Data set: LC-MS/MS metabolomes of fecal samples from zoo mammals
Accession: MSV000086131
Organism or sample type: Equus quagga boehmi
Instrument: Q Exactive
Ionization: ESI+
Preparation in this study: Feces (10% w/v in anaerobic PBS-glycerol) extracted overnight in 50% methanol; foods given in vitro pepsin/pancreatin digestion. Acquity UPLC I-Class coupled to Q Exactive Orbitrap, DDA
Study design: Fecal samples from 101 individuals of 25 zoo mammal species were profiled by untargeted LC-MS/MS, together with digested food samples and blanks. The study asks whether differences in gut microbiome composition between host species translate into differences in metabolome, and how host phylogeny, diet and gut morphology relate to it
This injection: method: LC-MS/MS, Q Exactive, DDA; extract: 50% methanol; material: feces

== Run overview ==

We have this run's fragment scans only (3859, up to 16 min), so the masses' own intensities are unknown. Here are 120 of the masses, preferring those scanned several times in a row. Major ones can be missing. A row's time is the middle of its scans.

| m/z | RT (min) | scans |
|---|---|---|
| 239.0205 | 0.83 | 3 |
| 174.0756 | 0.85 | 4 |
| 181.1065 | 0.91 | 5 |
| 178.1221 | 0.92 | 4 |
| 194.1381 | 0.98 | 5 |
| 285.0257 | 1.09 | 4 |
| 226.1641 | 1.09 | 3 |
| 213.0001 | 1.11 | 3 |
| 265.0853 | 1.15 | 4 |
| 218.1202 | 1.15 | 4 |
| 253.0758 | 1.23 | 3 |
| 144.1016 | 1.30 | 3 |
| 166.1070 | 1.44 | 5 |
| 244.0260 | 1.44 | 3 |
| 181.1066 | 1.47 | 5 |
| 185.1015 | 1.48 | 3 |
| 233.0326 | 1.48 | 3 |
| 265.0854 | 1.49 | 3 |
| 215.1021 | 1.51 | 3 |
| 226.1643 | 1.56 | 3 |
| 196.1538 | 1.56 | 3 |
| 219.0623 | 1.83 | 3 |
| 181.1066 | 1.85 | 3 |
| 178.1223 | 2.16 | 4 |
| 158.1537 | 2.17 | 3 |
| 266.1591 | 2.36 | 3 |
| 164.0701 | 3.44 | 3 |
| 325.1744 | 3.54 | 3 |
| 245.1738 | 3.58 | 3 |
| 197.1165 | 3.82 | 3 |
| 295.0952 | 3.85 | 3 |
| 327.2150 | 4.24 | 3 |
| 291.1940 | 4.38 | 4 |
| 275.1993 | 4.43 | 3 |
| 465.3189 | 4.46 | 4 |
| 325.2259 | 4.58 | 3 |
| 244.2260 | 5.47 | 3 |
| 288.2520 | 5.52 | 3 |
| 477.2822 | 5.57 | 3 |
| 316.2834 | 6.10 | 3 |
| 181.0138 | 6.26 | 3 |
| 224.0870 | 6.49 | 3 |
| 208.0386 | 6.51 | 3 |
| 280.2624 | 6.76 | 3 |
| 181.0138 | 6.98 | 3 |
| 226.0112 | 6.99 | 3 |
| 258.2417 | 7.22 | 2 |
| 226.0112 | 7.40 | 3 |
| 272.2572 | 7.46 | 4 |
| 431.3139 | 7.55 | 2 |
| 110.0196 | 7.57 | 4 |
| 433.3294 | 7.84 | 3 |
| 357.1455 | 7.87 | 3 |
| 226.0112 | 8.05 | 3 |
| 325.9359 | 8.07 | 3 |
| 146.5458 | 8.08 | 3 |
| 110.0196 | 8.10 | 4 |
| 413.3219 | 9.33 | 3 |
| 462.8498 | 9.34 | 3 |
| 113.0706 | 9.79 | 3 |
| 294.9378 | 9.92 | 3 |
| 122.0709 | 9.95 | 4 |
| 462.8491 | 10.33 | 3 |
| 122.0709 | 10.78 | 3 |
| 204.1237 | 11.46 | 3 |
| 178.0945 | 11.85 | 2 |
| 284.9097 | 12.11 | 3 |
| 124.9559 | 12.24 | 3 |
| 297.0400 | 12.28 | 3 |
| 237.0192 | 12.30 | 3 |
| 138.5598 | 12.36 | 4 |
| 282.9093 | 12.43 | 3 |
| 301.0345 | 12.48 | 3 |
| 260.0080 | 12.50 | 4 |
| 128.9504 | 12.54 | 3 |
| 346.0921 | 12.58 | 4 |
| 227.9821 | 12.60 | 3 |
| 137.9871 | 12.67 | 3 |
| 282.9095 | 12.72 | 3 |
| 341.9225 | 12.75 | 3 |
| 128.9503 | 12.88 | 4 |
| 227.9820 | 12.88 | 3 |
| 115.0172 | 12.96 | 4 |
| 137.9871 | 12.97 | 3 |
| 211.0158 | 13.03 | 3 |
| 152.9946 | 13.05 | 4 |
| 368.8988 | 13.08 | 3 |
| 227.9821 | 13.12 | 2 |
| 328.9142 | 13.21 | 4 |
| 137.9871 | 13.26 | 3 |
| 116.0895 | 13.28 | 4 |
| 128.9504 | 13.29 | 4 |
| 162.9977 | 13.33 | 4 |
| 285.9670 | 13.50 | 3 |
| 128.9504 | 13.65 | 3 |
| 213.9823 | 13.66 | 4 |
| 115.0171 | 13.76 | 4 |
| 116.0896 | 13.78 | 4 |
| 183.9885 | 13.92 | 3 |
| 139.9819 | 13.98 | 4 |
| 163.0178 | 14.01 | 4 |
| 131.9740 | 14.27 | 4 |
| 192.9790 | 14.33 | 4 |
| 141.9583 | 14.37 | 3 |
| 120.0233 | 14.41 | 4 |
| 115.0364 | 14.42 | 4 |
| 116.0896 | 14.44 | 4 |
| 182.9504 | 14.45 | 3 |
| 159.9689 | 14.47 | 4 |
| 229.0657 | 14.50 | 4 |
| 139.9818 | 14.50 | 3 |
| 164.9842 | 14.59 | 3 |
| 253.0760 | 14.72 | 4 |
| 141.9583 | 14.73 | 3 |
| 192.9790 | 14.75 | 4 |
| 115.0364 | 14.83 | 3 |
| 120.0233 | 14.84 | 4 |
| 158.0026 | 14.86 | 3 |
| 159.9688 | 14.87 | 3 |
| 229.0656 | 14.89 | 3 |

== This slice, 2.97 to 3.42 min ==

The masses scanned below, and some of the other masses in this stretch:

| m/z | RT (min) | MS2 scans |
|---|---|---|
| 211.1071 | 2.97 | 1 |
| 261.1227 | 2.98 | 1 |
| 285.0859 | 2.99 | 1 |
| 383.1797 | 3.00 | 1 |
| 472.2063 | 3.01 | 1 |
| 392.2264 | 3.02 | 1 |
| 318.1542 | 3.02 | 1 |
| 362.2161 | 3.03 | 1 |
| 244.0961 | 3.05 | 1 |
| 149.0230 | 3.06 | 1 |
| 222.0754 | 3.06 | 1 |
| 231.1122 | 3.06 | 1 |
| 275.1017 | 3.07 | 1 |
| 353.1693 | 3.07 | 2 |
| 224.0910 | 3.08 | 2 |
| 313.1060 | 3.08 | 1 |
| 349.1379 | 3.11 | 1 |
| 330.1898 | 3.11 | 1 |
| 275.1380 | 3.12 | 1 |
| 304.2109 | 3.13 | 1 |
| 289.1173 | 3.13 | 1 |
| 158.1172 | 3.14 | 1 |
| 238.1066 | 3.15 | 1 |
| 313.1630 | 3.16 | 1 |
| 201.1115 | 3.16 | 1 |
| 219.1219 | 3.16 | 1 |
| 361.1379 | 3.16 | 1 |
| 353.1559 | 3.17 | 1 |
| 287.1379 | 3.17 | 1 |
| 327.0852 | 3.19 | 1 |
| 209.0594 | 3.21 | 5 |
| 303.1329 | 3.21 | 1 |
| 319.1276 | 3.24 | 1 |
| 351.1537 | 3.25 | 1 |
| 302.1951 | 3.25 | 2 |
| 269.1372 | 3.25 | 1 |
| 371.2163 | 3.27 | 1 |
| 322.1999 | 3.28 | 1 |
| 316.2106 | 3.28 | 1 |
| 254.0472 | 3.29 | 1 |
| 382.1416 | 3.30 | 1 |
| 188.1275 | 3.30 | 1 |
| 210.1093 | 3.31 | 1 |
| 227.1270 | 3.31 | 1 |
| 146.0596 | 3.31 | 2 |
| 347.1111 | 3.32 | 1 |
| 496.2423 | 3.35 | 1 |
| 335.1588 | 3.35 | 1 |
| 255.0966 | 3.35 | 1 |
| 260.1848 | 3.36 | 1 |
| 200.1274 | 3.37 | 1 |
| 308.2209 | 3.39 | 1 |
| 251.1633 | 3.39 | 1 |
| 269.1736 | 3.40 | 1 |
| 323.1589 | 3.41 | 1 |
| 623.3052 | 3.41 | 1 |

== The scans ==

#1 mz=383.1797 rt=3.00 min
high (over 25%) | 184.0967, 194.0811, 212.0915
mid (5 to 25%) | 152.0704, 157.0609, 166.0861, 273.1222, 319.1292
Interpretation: Tentative composition C18H27N2O7+. Another ion of the same compound would help confirm this. Confidence 0.69.
Assigned peaks:
319.1292: C16H19N2O5+
273.1222: C15H17N2O3+
212.0915: C10H14NO4+
194.0811: C10H12NO3+
184.0967: C9H14NO3+
166.0861: C9H12NO2+
157.0609: C6H9N2O3+
152.0704: C8H10NO2+

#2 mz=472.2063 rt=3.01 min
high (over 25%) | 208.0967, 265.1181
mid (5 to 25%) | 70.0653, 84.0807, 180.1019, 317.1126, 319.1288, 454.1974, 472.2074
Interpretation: Composition C24H30N3O7+; not identified further. Confidence 0.94.
Assigned peaks:
472.2074: C24H30N3O7+ (precursor)
454.1974: C24H28N3O6+
319.1288: C16H19N2O5+
317.1126: C16H17N2O5+
265.1181: C13H17N2O4+
208.0967: C11H14NO3+
180.1019: C10H14NO2+
84.0807: C5H10N+
70.0653: C4H8N+

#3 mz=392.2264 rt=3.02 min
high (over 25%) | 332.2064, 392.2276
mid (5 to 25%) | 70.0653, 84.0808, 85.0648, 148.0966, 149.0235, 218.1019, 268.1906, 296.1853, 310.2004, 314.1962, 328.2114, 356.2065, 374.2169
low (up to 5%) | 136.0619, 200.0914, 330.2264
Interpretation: Ion C18H34NO8+, likely [M+H]+ of C18H33NO8; structure open. Confidence 0.93.
Assigned peaks:
392.2276: C18H34NO8+ (precursor)
374.2169: C18H32NO7+
356.2065: C18H30NO6+
332.2064: C16H30NO6+
330.2264: C17H32NO5+
328.2114: C17H30NO5+
314.1962: C16H28NO5+
310.2004: C17H28NO4+
296.1853: C16H26NO4+
268.1906: C15H26NO3+
218.1019: C9H16NO5+
200.0914: C9H14NO4+
149.0235: C8H5O3+
148.0966: C6H14NO3+
85.0648: C5H9O+
84.0808: C5H10N+
70.0653: C4H8N+

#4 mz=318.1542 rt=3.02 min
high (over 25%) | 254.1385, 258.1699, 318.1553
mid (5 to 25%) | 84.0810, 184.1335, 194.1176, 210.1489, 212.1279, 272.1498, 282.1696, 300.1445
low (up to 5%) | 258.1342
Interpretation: Ion C14H24NO7+, likely [M+H]+ of C14H23NO7; structure open. Confidence 0.91.
Assigned peaks:
318.1553: C14H24NO7+ (precursor)
300.1445: C14H22NO6+
272.1498: C13H22NO5+
258.1342: C12H20NO5+
254.1385: C13H20NO4+
212.1279: C11H18NO3+
210.1489: C12H20NO2+
194.1176: C11H16NO2+
184.1335: C10H18NO2+
84.0810: C5H10N+

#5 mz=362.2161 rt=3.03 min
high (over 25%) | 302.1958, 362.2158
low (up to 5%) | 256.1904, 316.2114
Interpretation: Ion C17H32NO7+, likely [M+H]+ of C17H31NO7; structure open. Confidence 0.79.
Assigned peaks:
362.2158: C17H32NO7+ (precursor)
316.2114: C16H30NO5+
302.1958: C15H28NO5+
256.1904: C14H26NO3+

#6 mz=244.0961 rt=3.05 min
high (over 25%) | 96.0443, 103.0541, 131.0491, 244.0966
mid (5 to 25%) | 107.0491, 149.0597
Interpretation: Composition C14H14NO3+; not identified further. Confidence 0.94.
Assigned peaks:
244.0966: C14H14NO3+ (precursor)
149.0597: C9H9O2+
131.0491: C9H7O+
107.0491: C7H7O+
103.0541: C8H7+
96.0443: C5H6NO+

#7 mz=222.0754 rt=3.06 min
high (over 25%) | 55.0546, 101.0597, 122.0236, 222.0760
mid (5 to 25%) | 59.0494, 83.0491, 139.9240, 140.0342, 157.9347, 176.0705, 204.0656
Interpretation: Composition C11H12NO4+; not identified further. Another ion of the same compound would help confirm this. Confidence 0.93.
Assigned peaks:
222.0760: C11H12NO4+ (precursor)
204.0656: C11H10NO3+
176.0705: C10H10NO2+
140.0342: C6H6NO3+
122.0236: C6H4NO2+
101.0597: C5H9O2+
83.0491: C5H7O+
59.0494: C3H7O+
55.0546: C4H7+

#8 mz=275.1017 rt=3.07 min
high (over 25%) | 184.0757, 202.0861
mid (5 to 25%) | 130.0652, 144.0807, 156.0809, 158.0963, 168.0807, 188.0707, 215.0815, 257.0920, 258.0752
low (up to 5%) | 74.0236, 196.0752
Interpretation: Best formula C14H14N2O4 as [M+H]+; not identified further.
Assigned peaks:
258.0752: C14H12NO4+
257.0920: C14H13N2O3+
215.0815: C12H11N2O2+
202.0861: C12H12NO2+
196.0752: C13H10NO+
188.0707: C11H10NO2+
184.0757: C12H10NO+
168.0807: C12H10N+
158.0963: C11H12N+
156.0809: C11H10N+
144.0807: C10H10N+
130.0652: C9H8N+
74.0236: C2H4NO2+

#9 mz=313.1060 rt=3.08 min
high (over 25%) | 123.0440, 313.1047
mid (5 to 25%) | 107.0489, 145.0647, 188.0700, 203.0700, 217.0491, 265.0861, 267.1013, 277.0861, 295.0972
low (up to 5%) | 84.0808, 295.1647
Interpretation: Ion C18H17O5+, likely [M+H]+ of C18H16O5; structure open. Confidence 0.81.
Assigned peaks:
313.1047: C18H17O5+ (precursor)
295.0972: C18H15O4+
277.0861: C18H13O3+
267.1013: C17H15O3+
265.0861: C17H13O3+
217.0491: C12H9O4+
203.0700: C12H11O3+
145.0647: C10H9O+
123.0440: C7H7O2+
107.0489: C7H7O+

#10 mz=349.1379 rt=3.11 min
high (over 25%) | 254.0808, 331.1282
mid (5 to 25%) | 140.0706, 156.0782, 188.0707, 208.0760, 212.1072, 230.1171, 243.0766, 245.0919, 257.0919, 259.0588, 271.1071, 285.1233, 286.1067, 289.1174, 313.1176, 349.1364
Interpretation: Ion C17H21N2O6+, likely [M+H]+ of C17H20N2O6; structure open. Confidence 0.96.
Assigned peaks:
349.1364: C17H21N2O6+ (precursor)
331.1282: C17H19N2O5+
313.1176: C17H17N2O4+
289.1174: C15H17N2O4+
286.1067: C16H16NO4+
285.1233: C16H17N2O3+
271.1071: C15H15N2O3+
257.0919: C14H13N2O3+
254.0808: C15H12NO3+
245.0919: C13H13N2O3+
243.0766: C13H11N2O3+
230.1171: C14H16NO2+
212.1072: C14H14NO+
208.0760: C14H10NO+
188.0707: C11H10NO2+
140.0706: C7H10NO2+

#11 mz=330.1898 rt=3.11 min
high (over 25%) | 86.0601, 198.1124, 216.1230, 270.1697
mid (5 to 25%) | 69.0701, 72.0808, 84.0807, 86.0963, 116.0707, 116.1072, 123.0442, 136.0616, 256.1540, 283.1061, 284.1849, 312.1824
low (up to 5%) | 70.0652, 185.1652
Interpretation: Ion C16H28NO6+, likely [M+H]+ of C16H27NO6; structure open. Confidence 0.88.
Assigned peaks:
284.1849: C15H26NO4+
270.1697: C14H24NO4+
256.1540: C13H22NO4+
216.1230: C10H18NO4+
198.1124: C10H16NO3+
123.0442: C7H7O2+
116.1072: C6H14NO+
116.0707: C5H10NO2+
86.0963: C5H12N+
86.0601: C4H8NO+
84.0807: C5H10N+
72.0808: C4H10N+
70.0652: C4H8N+
69.0701: C5H9+

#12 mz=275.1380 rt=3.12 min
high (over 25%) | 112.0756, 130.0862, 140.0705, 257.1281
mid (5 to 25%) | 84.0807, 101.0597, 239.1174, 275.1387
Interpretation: Ion C15H19N2O3+, likely [M+H]+ of C15H18N2O3; structure open. Confidence 0.96.
Structure candidates for C15H18N2O3 [M+H]+, most likely first:
O=C(O)CCCCNCC(=O)c1c[nH]c2ccccc12 (in silico) (10%)
something else (90%)
Assigned peaks:
275.1387: C15H19N2O3+ (precursor)
257.1281: C15H17N2O2+
239.1174: C15H15N2O+
140.0705: C7H10NO2+
130.0862: C6H12NO2+
112.0756: C6H10NO+
101.0597: C5H9O2+
84.0807: C5H10N+

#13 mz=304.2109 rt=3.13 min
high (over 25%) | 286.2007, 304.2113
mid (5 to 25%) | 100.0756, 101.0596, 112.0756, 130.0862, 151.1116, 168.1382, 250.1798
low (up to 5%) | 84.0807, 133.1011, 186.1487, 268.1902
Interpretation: Ion C15H30NO5+, likely [M+H]+ of C15H29NO5; structure open. Confidence 0.99.
Assigned peaks:
304.2113: C15H30NO5+ (precursor)
286.2007: C15H28NO4+
268.1902: C15H26NO3+
250.1798: C15H24NO2+
186.1487: C10H20NO2+
168.1382: C10H18NO+
151.1116: C10H15O+
133.1011: C10H13+
130.0862: C6H12NO2+
112.0756: C6H10NO+
101.0596: C5H9O2+
100.0756: C5H10NO+
84.0807: C5H10N+

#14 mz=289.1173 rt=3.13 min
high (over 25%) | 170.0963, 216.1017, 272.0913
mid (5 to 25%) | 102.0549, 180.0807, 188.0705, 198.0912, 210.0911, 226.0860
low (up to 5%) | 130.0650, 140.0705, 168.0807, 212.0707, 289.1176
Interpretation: Composition C15H17N2O4+; not identified further. Confidence 1.00.
Assigned peaks:
289.1176: C15H17N2O4+ (precursor)
272.0913: C15H14NO4+
226.0860: C14H12NO2+
216.1017: C13H14NO2+
212.0707: C13H10NO2+
210.0911: C14H12NO+
198.0912: C13H12NO+
188.0705: C11H10NO2+
180.0807: C13H10N+
170.0963: C12H12N+
168.0807: C12H10N+
140.0705: C7H10NO2+
130.0650: C9H8N+
102.0549: C4H8NO2+

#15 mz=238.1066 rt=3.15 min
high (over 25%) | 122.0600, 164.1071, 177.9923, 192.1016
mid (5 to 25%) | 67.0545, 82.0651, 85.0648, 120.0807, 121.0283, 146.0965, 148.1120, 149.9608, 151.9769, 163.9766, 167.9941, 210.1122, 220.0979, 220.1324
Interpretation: Composition C12H16NO4+; not identified further. Confidence 0.99.
Structure candidates for C12H15NO4 [M+H]+, most likely first:
Cc1ccc(C=O)n1CCCCC(=O)C(=O)O (in silico) (9%)
CC1OC(=O)C(n2c(C=O)ccc2CO)C1C (3%)
something else (88%)
Assigned peaks:
210.1122: C11H16NO3+
192.1016: C11H14NO2+
164.1071: C10H14NO+
148.1120: C10H14N+
146.0965: C10H12N+
122.0600: C7H8NO+
121.0283: C7H5O2+
120.0807: C8H10N+
85.0648: C5H9O+
82.0651: C5H8N+
67.0545: C5H7+

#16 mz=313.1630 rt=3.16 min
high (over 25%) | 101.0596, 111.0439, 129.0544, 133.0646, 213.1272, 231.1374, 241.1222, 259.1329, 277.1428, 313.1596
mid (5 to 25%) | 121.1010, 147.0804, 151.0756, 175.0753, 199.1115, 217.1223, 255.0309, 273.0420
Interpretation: Tentative formulas, best first: C16H25O6+, score 0.69. Under C16H25O6+: fragments: 277.1428 C16H21O4+, 259.1329 C16H19O3+, 241.1222 C16H17O2+, 231.1374 C15H19O2+, 217.1223 C14H17O2+, 213.1272 C15H17O+, 199.1115 C14H15O+, 151.0756 C9H11O2+, 147.0804 C10H11O+, 133.0646 C9H9O+, 129.0544 C6H9O3+, 121.1010 C9H13+, 111.0439 C6H7O2+, 101.0596 C5H9O2+. Precursor loses 2 H2O to 277.1428, 3 H2O to 259.1329.

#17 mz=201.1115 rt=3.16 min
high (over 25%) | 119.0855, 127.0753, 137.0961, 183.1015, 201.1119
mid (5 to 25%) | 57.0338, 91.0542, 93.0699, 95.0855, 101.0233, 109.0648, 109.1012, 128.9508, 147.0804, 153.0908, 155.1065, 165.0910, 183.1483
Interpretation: Composition C10H17O4+; not identified further. Confidence 1.00.
Assigned peaks:
201.1119: C10H17O4+ (precursor)
183.1015: C10H15O3+
165.0910: C10H13O2+
155.1065: C9H15O2+
153.0908: C9H13O2+
147.0804: C10H11O+
137.0961: C9H13O+
127.0753: C7H11O2+
119.0855: C9H11+
109.1012: C8H13+
109.0648: C7H9O+
101.0233: C4H5O3+
95.0855: C7H11+
93.0699: C7H9+
91.0542: C7H7+
57.0338: C3H5O+

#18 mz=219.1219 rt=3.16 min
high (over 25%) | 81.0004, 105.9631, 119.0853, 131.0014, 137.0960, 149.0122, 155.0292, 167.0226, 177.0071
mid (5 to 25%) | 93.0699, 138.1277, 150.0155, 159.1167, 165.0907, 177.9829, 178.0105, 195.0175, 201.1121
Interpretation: Tentative composition C10H19O5+. Some main peaks are unassigned, so the spectrum may be mixed.

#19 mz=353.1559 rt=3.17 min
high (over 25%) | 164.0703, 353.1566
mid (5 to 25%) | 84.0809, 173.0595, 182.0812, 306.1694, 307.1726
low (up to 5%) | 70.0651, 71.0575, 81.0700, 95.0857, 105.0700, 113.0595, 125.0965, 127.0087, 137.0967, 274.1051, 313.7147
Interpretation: Small ions: 137.0967 C9H13O+, 125.0965 C8H13O+, 113.0595 C6H9O2+, 105.0700 C8H9+, 95.0857 C7H11+, 84.0809 C5H10N+, 81.0700 C6H9+, 70.0651 C4H8N+. Often a marker: 84.0809 (lysine or pipecolate immonium), 70.0651 (proline immonium); isomers are possible.

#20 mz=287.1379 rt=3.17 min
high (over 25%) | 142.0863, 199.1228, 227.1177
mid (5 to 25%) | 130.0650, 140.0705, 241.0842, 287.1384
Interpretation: Ion C16H19N2O3+, likely [M+H]+ of C16H18N2O3; structure open. Confidence 0.98.
Assigned peaks:
287.1384: C16H19N2O3+ (precursor)
227.1177: C14H15N2O+
199.1228: C13H15N2+
142.0863: C7H12NO2+
140.0705: C7H10NO2+
130.0650: C9H8N+

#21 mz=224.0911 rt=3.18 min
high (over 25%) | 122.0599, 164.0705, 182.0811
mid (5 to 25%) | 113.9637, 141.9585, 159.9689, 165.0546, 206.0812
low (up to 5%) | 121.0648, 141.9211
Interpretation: Ion C11H14NO4+, likely [M+H]+ of C11H13NO4; structure open. Confidence 0.95. Class: Phenylpropanoic acids.
Structure candidates for C11H13NO4 [M+H]+, most likely first:
3-(3-acetamido-4-hydroxyphenyl)propanoic acid, CC(=O)Nc1cc(CCC(=O)O)ccc1O (26%)
something else (74%)
Assigned peaks:
206.0812: C11H12NO3+
182.0811: C9H12NO3+
165.0546: C9H9O3+
164.0705: C9H10NO2+
122.0599: C7H8NO+
121.0648: C8H9O+

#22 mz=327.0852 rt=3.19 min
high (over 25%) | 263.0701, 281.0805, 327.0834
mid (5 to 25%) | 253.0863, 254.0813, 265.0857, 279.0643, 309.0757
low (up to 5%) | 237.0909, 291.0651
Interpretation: Ion C18H15O6+, likely [M+H]+ of C18H14O6; structure open. Confidence 0.74.
Assigned peaks:
327.0834: C18H15O6+ (precursor)
309.0757: C18H13O5+
291.0651: C18H11O4+
281.0805: C17H13O4+
279.0643: C17H11O4+
265.0857: C17H13O3+
263.0701: C17H11O3+
253.0863: C16H13O3+
237.0909: C16H13O2+

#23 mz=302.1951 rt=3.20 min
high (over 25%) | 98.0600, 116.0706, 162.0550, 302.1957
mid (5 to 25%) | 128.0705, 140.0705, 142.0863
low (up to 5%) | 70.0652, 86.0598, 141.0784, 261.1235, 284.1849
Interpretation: Composition C15H28NO5+; not identified further. Confidence 0.99.
Assigned peaks:
302.1957: C15H28NO5+ (precursor)
284.1849: C15H26NO4+
162.0550: C9H8NO2+
142.0863: C7H12NO2+
140.0705: C7H10NO2+
128.0705: C6H10NO2+
116.0706: C5H10NO2+
98.0600: C5H8NO+
86.0598: C4H8NO+
70.0652: C4H8N+

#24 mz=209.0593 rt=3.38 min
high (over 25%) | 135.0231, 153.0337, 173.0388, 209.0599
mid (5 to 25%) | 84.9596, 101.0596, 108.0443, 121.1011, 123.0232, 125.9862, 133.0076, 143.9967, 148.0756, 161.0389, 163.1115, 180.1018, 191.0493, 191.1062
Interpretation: Probably not a sample metabolite as such: calcium adduct ion, CaC8H13N2O2+. Confidence 0.60.

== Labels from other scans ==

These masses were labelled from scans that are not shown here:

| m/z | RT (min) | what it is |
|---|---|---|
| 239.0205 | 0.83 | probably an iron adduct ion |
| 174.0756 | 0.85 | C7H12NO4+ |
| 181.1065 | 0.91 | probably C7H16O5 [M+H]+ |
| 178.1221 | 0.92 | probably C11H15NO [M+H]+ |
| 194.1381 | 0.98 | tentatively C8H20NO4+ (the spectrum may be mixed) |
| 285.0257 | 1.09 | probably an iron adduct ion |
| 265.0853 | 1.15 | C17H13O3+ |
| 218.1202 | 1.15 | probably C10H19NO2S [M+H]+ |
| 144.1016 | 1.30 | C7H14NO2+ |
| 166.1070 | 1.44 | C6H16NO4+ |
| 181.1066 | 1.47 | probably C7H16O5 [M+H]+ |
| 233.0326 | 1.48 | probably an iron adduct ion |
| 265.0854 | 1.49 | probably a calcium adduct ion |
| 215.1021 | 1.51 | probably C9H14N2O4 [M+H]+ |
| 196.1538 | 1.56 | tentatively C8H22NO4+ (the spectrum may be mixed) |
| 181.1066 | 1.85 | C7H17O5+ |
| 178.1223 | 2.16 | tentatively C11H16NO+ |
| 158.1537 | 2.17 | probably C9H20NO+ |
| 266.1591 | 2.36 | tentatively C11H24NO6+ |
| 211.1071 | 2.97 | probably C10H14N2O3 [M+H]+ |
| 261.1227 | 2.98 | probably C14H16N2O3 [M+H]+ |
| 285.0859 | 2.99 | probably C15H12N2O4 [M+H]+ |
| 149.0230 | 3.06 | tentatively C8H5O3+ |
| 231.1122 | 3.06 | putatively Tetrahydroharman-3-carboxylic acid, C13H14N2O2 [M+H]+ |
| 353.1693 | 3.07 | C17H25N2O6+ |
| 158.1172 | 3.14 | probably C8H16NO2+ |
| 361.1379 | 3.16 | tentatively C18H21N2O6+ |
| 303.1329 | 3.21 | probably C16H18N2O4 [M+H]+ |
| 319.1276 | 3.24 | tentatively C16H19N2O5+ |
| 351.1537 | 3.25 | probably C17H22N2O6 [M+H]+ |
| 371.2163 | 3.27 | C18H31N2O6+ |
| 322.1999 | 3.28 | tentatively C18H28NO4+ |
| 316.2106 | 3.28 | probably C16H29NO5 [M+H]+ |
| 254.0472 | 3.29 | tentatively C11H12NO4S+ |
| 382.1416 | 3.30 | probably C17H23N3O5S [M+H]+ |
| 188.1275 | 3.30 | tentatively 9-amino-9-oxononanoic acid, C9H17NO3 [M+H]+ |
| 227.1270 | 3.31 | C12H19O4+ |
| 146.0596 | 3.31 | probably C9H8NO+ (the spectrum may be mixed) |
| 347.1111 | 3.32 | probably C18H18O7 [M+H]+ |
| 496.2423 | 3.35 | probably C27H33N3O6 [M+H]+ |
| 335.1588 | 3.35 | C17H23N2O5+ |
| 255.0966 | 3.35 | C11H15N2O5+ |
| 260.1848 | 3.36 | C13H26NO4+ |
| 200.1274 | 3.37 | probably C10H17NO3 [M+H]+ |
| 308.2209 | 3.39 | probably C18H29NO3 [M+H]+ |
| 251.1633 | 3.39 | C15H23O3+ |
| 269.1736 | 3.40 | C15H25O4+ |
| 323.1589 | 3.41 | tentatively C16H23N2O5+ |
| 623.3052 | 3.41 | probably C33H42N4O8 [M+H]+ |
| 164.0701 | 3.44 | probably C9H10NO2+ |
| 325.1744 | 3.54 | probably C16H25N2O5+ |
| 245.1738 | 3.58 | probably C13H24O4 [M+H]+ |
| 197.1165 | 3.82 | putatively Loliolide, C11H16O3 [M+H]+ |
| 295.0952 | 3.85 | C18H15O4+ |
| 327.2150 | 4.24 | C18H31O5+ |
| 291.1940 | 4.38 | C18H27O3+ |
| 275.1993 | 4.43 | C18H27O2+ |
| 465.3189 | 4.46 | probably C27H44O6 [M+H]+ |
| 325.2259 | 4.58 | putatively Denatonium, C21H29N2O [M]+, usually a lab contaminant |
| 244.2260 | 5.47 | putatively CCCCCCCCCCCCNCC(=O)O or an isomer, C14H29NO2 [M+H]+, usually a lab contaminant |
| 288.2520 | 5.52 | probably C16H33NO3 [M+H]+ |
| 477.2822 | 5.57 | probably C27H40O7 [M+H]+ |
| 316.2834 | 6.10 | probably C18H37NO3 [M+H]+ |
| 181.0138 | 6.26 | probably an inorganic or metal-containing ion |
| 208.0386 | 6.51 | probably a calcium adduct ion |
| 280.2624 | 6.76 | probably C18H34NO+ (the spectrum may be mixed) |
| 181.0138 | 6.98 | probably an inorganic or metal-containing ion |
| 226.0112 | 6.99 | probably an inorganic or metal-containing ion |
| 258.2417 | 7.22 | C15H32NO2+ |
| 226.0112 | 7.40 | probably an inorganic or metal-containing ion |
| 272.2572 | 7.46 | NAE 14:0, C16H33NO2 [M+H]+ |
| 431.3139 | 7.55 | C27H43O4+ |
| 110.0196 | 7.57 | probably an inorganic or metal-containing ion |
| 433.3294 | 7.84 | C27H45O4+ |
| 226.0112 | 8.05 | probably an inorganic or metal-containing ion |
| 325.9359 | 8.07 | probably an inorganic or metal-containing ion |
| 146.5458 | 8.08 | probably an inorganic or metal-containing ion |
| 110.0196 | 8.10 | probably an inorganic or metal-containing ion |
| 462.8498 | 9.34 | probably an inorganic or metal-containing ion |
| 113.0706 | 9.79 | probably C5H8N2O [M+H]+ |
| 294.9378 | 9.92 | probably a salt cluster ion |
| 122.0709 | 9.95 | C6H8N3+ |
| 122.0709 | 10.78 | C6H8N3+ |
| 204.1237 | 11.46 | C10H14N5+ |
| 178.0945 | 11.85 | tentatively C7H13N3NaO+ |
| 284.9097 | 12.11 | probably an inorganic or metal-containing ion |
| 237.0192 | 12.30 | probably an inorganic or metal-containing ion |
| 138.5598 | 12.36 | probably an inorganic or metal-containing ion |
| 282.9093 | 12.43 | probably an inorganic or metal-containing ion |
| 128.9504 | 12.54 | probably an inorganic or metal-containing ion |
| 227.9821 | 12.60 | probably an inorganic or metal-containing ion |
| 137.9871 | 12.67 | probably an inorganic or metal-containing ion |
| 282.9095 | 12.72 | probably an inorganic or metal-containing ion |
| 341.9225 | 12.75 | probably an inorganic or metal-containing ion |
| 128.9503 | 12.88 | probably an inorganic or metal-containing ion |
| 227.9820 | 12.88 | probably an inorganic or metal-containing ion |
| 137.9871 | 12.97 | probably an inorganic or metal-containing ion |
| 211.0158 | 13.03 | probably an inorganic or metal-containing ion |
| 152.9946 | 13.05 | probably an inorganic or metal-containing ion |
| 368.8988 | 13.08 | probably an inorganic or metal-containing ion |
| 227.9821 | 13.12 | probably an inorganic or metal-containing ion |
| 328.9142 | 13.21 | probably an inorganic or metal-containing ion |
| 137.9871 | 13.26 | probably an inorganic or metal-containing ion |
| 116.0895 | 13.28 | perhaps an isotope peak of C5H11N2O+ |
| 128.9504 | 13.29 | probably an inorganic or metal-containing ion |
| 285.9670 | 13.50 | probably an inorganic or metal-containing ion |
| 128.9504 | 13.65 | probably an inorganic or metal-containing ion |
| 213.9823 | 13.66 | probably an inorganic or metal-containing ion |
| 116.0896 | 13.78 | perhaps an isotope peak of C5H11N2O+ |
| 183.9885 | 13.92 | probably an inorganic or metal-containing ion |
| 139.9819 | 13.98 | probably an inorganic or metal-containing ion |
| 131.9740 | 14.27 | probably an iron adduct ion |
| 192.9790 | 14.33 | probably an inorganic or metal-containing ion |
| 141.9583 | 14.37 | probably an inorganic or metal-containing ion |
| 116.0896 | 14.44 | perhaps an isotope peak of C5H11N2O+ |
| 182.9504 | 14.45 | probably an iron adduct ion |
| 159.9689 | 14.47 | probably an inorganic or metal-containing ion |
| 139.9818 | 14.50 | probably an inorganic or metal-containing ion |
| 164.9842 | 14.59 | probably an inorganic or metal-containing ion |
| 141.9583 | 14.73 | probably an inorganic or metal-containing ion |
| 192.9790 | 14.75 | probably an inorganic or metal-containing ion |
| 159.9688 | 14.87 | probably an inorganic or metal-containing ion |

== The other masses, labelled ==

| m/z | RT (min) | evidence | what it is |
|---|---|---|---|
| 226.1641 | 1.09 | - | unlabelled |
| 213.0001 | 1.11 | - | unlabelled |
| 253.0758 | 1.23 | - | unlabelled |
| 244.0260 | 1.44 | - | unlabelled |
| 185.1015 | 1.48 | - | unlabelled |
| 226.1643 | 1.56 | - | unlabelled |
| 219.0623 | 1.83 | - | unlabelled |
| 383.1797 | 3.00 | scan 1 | tentatively C18H27N2O7+ |
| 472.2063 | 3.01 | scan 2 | C24H30N3O7+ |
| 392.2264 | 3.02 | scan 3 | probably C18H33NO8 [M+H]+ |
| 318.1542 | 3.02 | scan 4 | probably C14H23NO7 [M+H]+ |
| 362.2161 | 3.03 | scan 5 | probably C17H31NO7 [M+H]+ |
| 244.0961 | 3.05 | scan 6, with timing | probably [M+H-NH3]+ of the molecule that gives 261.1227 (C14H16N2O3) |
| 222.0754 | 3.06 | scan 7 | probably C11H12NO4+ |
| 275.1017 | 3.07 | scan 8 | probably C14H14N2O4 [M+H]+ |
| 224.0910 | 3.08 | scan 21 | probably C11H13NO4 [M+H]+ |
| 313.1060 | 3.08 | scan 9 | probably C18H16O5 [M+H]+ |
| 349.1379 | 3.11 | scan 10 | probably C17H20N2O6 [M+H]+ |
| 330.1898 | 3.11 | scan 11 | probably C16H27NO6 [M+H]+ |
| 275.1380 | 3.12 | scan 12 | probably C15H18N2O3 [M+H]+ |
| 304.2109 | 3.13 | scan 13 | probably C15H29NO5 [M+H]+ |
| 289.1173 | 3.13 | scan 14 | C15H17N2O4+ |
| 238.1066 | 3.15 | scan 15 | C12H16NO4+ |
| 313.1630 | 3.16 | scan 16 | unlabelled |
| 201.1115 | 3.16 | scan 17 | C10H17O4+ |
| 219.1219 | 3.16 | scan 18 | tentatively C10H19O5+ (the spectrum may be mixed) |
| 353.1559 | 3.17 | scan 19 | unlabelled |
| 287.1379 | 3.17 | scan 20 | probably C16H18N2O3 [M+H]+ |
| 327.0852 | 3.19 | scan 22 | probably C18H14O6 [M+H]+ |
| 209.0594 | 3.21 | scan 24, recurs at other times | probably a calcium adduct ion (perhaps background, or a peak's tail) |
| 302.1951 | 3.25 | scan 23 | C15H28NO5+ |
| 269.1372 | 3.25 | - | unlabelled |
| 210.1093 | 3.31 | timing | probably [M+Na]+ of the molecule that gives 188.1275 (tentatively 9-amino-9-oxononanoic acid) |
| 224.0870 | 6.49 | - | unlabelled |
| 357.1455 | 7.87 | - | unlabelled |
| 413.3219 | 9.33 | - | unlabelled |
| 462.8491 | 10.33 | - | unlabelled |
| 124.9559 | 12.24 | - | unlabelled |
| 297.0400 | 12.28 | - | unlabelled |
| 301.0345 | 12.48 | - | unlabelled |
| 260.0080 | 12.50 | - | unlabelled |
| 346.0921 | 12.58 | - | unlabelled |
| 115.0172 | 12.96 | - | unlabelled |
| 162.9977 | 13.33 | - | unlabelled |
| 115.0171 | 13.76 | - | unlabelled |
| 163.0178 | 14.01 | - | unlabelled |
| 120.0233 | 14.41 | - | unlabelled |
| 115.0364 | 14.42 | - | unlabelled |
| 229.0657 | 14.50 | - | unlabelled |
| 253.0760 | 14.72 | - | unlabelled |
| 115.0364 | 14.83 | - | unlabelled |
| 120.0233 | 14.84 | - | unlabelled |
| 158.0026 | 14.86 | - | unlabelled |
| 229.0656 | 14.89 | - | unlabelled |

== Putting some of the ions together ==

- At 2.98 min, 2 masses probably come from one molecule, C14H16N2O3: 261.1227 [M+H]+ and 244.0961 [M+H-NH3]+.
- At 3.30 min, 2 masses probably come from one molecule, tentatively 9-amino-9-oxononanoic acid (C9H17NO3): 188.1275 [M+H]+ and 210.1093 [M+Na]+.